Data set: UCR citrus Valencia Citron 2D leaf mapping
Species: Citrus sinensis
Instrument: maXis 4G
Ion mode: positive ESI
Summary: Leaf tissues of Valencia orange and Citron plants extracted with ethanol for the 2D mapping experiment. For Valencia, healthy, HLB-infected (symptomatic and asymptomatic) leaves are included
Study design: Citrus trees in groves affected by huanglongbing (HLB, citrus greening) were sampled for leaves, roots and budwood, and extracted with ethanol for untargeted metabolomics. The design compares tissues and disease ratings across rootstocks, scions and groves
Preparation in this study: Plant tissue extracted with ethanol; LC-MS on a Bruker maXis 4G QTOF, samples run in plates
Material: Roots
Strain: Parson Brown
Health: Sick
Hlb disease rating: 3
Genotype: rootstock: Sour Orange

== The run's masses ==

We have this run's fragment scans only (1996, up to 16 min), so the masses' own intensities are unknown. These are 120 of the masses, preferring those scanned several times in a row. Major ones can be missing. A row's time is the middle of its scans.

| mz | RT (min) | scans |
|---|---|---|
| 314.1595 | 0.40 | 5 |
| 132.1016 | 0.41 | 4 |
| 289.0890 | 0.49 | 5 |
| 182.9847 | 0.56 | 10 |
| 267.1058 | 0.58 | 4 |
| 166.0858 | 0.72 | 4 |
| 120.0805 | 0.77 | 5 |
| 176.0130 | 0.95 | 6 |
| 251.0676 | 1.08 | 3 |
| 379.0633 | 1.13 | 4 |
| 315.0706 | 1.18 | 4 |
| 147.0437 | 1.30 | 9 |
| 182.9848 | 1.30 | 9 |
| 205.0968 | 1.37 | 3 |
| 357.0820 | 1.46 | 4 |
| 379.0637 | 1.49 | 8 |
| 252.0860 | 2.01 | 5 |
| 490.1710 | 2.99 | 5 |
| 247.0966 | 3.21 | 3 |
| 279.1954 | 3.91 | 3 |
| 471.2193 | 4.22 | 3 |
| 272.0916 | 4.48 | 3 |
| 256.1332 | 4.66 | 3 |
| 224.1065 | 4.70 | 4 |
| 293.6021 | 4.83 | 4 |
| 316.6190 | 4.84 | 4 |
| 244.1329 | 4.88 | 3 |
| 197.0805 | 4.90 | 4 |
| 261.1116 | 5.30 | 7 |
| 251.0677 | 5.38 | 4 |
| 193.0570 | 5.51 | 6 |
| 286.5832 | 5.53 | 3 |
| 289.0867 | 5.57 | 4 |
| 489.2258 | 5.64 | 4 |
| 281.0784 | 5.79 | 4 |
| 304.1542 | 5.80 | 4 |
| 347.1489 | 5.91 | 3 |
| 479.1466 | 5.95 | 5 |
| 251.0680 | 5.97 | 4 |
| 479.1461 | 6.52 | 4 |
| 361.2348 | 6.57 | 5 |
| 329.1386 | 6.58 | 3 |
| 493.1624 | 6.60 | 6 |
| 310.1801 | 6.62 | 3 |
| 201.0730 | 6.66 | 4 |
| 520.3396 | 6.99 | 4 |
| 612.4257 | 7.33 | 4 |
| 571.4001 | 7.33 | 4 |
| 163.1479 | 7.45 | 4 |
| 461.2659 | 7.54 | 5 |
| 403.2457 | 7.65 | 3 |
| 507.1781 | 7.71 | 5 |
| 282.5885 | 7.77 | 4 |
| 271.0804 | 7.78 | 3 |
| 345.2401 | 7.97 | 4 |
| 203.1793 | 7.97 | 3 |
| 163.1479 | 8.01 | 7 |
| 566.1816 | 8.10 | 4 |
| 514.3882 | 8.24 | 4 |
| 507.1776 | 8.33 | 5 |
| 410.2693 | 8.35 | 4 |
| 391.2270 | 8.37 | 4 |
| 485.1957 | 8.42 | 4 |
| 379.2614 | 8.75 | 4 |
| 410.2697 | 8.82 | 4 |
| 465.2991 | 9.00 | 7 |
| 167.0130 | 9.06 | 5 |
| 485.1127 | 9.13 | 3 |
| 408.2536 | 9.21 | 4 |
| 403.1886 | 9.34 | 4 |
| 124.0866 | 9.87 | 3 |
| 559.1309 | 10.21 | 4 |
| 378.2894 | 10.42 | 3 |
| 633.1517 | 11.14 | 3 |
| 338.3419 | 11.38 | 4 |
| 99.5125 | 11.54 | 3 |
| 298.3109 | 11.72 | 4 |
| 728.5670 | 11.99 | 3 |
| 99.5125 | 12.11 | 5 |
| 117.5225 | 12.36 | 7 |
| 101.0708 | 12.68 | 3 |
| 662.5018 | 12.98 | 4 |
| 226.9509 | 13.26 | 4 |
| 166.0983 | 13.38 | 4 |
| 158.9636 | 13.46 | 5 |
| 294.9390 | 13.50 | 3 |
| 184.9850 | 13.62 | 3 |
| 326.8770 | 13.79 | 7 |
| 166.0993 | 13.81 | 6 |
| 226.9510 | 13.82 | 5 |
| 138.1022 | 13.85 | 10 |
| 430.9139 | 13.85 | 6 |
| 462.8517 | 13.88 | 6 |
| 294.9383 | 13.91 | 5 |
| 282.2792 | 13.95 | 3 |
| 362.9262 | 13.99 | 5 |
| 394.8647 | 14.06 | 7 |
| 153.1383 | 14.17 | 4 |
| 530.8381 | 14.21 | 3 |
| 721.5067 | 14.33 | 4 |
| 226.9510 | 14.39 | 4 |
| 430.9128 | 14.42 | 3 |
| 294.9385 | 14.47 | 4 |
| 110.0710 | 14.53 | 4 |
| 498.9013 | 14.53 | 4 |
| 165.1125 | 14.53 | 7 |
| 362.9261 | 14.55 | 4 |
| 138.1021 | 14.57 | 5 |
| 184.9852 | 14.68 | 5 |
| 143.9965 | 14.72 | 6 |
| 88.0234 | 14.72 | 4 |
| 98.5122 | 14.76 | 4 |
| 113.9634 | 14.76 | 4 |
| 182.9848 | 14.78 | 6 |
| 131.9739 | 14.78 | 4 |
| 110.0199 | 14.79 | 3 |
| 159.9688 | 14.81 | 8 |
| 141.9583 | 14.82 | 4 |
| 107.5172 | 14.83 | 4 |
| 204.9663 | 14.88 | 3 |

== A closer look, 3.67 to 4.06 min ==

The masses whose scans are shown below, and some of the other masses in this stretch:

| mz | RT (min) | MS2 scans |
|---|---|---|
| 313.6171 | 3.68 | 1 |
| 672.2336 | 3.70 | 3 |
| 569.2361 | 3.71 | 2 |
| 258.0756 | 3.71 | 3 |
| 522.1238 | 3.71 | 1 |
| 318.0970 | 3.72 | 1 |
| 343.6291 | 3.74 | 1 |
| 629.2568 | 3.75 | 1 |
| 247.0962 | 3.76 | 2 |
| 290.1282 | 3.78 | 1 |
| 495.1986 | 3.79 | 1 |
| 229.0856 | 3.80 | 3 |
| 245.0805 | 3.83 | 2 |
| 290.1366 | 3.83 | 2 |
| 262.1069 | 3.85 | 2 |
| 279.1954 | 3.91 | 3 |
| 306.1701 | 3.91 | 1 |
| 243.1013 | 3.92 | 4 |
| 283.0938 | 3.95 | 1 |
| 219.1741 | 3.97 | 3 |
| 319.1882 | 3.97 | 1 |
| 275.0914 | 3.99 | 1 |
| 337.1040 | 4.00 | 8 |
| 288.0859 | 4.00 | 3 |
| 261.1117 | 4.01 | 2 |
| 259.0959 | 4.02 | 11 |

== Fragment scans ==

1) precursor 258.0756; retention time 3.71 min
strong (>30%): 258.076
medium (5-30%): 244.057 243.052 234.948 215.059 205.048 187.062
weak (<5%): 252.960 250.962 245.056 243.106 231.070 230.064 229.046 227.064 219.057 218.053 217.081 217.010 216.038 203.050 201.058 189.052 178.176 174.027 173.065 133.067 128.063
Ion formula probably C14H12NO4+.
Fragment ions:
- 205.048 = C11H9O4+
- 258.076 = C14H12NO4+ (precursor)

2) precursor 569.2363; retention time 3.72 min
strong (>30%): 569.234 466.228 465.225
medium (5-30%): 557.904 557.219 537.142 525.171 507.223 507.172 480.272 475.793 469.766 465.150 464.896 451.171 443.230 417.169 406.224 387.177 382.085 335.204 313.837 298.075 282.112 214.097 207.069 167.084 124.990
Ion formula probably C29H38NaO10+.
Fragment ions:
- 335.204 = C16H31O7+
- 443.230 = C22H35O9+
- 525.171 = C26H30NaO10+
- 569.234 = C29H38NaO10+ (precursor)

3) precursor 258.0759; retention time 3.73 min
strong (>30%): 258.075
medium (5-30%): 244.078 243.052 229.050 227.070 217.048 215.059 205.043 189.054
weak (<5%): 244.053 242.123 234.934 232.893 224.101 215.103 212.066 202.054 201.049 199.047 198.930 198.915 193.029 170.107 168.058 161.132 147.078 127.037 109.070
Ion formula probably C14H12NO4+.

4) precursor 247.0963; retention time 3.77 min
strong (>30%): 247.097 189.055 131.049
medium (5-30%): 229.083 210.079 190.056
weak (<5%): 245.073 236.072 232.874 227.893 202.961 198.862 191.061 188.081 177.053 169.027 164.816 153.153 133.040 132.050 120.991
Ion C14H15O4+, likely [M+H]+ of C14H14O4; structure open. A better scan would help confirm this.
Fragment ions:
- 131.049 = C9H7O+
- 189.055 = C11H9O3+
- 247.097 = C14H15O4+ (precursor)
Possible structures for C14H14O4 [M+H]+ (probability):
- Diallyl phthalate, C=CCOC(=O)c1ccccc1C(=O)OCC=C (0.18)
- 7-methoxy-8-(3-oxobutyl)chromen-2-one, COc1ccc2ccc(=O)oc2c1CCC(C)=O (0.07)
- 8-methoxy-3-methylidene-4-(2-oxopropyl)-4H-chromen-2-one, C=C1C(=O)Oc2c(OC)cccc2C1CC(C)=O (0.03)
- other (0.72)

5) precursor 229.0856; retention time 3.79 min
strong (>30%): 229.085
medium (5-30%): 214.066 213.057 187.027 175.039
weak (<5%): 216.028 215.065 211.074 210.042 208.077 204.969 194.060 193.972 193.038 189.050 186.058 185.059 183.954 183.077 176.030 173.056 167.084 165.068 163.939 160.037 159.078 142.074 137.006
Composition C14H13O3+; not identified further.

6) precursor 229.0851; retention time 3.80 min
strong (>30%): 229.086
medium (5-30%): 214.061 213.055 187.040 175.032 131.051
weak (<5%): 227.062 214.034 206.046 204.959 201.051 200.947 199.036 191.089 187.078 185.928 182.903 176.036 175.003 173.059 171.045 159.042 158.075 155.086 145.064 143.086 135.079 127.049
Ion formula probably C14H13O3+.

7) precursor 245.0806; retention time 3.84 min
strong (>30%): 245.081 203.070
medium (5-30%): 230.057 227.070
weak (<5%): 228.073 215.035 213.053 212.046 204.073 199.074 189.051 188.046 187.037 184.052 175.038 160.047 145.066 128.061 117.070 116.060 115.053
Composition C14H13O4+; not identified further.
Fragment ions:
- 187.037 = C11H7O3+
- 203.070 = C12H11O3+
- 213.053 = C13H9O3+
- 215.035 = C12H7O4+
- 227.070 = C14H11O3+
- 245.081 = C14H13O4+ (precursor)

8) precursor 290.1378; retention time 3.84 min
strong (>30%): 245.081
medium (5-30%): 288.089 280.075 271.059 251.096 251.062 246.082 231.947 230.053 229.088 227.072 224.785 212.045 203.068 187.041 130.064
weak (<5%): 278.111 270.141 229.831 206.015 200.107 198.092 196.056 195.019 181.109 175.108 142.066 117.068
Ion formula probably C16H20NO4+. A better scan would help confirm this.
Fragment ions:
- 130.064 = C9H8N+
- 142.066 = C10H8N+
- 198.092 = C13H12NO+
- 200.107 = C13H14NO+
- 245.081 = C14H13O4+

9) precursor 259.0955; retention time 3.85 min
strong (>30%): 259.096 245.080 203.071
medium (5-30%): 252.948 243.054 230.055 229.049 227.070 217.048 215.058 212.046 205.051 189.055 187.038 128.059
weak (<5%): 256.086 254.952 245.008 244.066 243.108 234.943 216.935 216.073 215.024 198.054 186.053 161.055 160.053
Composition C15H15O4+; not identified further.
Fragment ions:
- 187.038 = C11H7O3+
- 189.055 = C11H9O3+
- 203.071 = C12H11O3+
- 217.048 = C12H9O4+
- 227.070 = C14H11O3+
- 229.049 = C13H9O4+
- 245.080 = C14H13O4+
- 259.096 = C15H15O4+ (precursor)

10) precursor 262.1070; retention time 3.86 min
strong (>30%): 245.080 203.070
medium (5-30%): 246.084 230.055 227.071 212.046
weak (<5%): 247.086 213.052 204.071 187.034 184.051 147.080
Composition C14H16NO4+; not identified further.
Fragment ions:
- 203.070 = C12H11O3+
- 227.071 = C14H11O3+
- 245.080 = C14H13O4+

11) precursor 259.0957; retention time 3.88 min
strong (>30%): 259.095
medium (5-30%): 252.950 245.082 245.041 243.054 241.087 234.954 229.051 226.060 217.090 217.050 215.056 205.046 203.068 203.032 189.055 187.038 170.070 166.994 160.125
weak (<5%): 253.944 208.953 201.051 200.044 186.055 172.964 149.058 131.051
Ion C15H15O4+, likely [M+H]+ of C15H14O4; structure open.

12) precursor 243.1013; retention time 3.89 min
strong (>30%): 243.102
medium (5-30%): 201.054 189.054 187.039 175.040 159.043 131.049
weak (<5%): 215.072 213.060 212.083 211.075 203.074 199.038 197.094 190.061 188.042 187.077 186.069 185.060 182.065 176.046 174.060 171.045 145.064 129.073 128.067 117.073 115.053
Composition C15H15O3+; not identified further. Likely class: Coumarins and derivatives.
Fragment ions:
- 115.053 = C9H7+
- 131.049 = C9H7O+
- 145.064 = C10H9O+
- 159.043 = C10H7O2+
- 171.045 = C11H7O2+
- 175.040 = C10H7O3+
- 185.060 = C12H9O2+
- 187.039 = C11H7O3+
- 189.054 = C11H9O3+
- 199.038 = C12H7O3+
- 201.054 = C12H9O3+
- 211.075 = C14H11O2+
- 215.072 = C13H11O3+
- 243.102 = C15H15O3+ (precursor)

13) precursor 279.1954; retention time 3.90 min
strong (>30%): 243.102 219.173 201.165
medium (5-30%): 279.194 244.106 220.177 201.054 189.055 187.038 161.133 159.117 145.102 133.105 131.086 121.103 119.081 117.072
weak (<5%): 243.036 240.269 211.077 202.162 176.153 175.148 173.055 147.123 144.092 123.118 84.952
Ion formula probably C17H27O3+. Much of the strong signal is not assigned to this ion.

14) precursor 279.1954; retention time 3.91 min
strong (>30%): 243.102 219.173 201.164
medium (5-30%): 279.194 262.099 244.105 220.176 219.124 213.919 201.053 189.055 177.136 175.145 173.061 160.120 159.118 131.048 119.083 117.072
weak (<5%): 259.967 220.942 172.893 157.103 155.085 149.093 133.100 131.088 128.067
Ion formula probably C17H27O3+. Much of the strong signal is not assigned to this ion.

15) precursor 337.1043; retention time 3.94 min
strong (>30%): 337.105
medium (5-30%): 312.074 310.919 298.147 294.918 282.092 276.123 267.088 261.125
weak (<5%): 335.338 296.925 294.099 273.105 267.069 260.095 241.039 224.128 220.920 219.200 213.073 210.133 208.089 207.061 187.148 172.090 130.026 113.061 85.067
Ion formula probably C18H18NaO5+. A better scan would help confirm this.

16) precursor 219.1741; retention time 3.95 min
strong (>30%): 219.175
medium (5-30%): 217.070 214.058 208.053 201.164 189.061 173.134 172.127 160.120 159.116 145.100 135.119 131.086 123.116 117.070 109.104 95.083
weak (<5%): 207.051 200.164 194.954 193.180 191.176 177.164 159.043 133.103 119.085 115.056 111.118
Composition C15H23O+; not identified further.

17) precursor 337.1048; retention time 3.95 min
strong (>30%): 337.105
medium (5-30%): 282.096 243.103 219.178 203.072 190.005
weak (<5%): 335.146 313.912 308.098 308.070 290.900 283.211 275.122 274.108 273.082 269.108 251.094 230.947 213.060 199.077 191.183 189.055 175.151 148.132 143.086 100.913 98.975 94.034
Ion formula probably C18H18NaO5+. A better scan would help confirm this.

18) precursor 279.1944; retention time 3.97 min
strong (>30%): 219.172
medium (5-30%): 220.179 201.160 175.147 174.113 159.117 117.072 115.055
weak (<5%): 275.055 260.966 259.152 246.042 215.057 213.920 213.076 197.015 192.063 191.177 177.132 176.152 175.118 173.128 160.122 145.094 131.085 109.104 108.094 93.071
Ion formula probably C17H27O3+.
Fragment ions:
- 115.055 = C9H7+
- 131.085 = C10H11+
- 159.117 = C12H15+
- 175.147 = C13H19+
- 219.172 = C15H23O+

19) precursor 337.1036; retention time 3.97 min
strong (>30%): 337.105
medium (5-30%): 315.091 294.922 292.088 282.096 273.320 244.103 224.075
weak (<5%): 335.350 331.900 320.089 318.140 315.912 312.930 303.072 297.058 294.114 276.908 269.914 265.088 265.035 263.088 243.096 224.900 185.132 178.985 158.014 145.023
Ion formula probably C18H18NaO5+. A better scan would help confirm this.

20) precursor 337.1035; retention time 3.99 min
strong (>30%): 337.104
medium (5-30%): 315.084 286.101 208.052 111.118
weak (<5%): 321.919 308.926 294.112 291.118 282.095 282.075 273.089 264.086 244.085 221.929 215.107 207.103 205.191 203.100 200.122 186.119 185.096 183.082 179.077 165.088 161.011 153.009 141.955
Ion formula probably C18H18NaO5+. A better scan would help confirm this.

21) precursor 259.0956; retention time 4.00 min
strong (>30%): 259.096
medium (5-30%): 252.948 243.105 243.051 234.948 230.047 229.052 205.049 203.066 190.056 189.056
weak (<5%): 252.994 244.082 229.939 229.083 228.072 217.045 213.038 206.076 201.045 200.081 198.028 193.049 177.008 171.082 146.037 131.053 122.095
Composition C15H15O4+; not identified further. A better scan would help confirm this.

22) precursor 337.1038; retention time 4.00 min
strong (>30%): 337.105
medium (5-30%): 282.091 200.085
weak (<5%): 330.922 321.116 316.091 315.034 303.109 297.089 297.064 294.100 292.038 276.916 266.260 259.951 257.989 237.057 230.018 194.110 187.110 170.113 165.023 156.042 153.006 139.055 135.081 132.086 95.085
Ion formula probably C18H18NaO5+. A better scan would help confirm this.

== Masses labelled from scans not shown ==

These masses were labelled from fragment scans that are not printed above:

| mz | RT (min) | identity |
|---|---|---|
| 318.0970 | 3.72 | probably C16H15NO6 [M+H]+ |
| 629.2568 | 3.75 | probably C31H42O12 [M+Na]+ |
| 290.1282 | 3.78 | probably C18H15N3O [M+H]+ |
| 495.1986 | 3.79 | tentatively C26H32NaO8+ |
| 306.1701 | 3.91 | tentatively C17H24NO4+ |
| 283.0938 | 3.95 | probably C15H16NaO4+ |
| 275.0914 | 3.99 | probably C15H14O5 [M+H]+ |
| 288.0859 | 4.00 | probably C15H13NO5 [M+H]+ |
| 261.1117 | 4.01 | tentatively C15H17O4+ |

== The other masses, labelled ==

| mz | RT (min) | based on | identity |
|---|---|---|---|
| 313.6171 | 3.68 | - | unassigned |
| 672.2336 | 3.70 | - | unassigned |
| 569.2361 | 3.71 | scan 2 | tentatively C29H38NaO10+ |
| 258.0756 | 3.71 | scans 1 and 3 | tentatively C14H12NO4+ |
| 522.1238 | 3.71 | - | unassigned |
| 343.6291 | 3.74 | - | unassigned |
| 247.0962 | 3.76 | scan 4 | probably C14H14O4 [M+H]+ |
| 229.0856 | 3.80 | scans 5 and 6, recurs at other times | probably C14H13O3+ (perhaps background, or a peak's tail) |
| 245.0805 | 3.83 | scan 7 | C14H13O4+ |
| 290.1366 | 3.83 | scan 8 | tentatively C16H20NO4+ |
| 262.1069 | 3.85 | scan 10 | C14H16NO4+ |
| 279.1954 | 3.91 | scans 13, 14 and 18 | tentatively C17H27O3+ (the spectrum may be mixed) |
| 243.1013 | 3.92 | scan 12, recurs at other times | C15H15O3+ (perhaps background, or a peak's tail) |
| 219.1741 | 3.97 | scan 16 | probably C15H23O+ |
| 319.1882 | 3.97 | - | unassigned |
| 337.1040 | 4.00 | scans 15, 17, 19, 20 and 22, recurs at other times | tentatively C18H18NaO5+ (perhaps background, or a peak's tail) |
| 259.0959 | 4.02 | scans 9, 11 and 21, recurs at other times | probably C15H14O4 [M+H]+ (perhaps background, or a peak's tail) |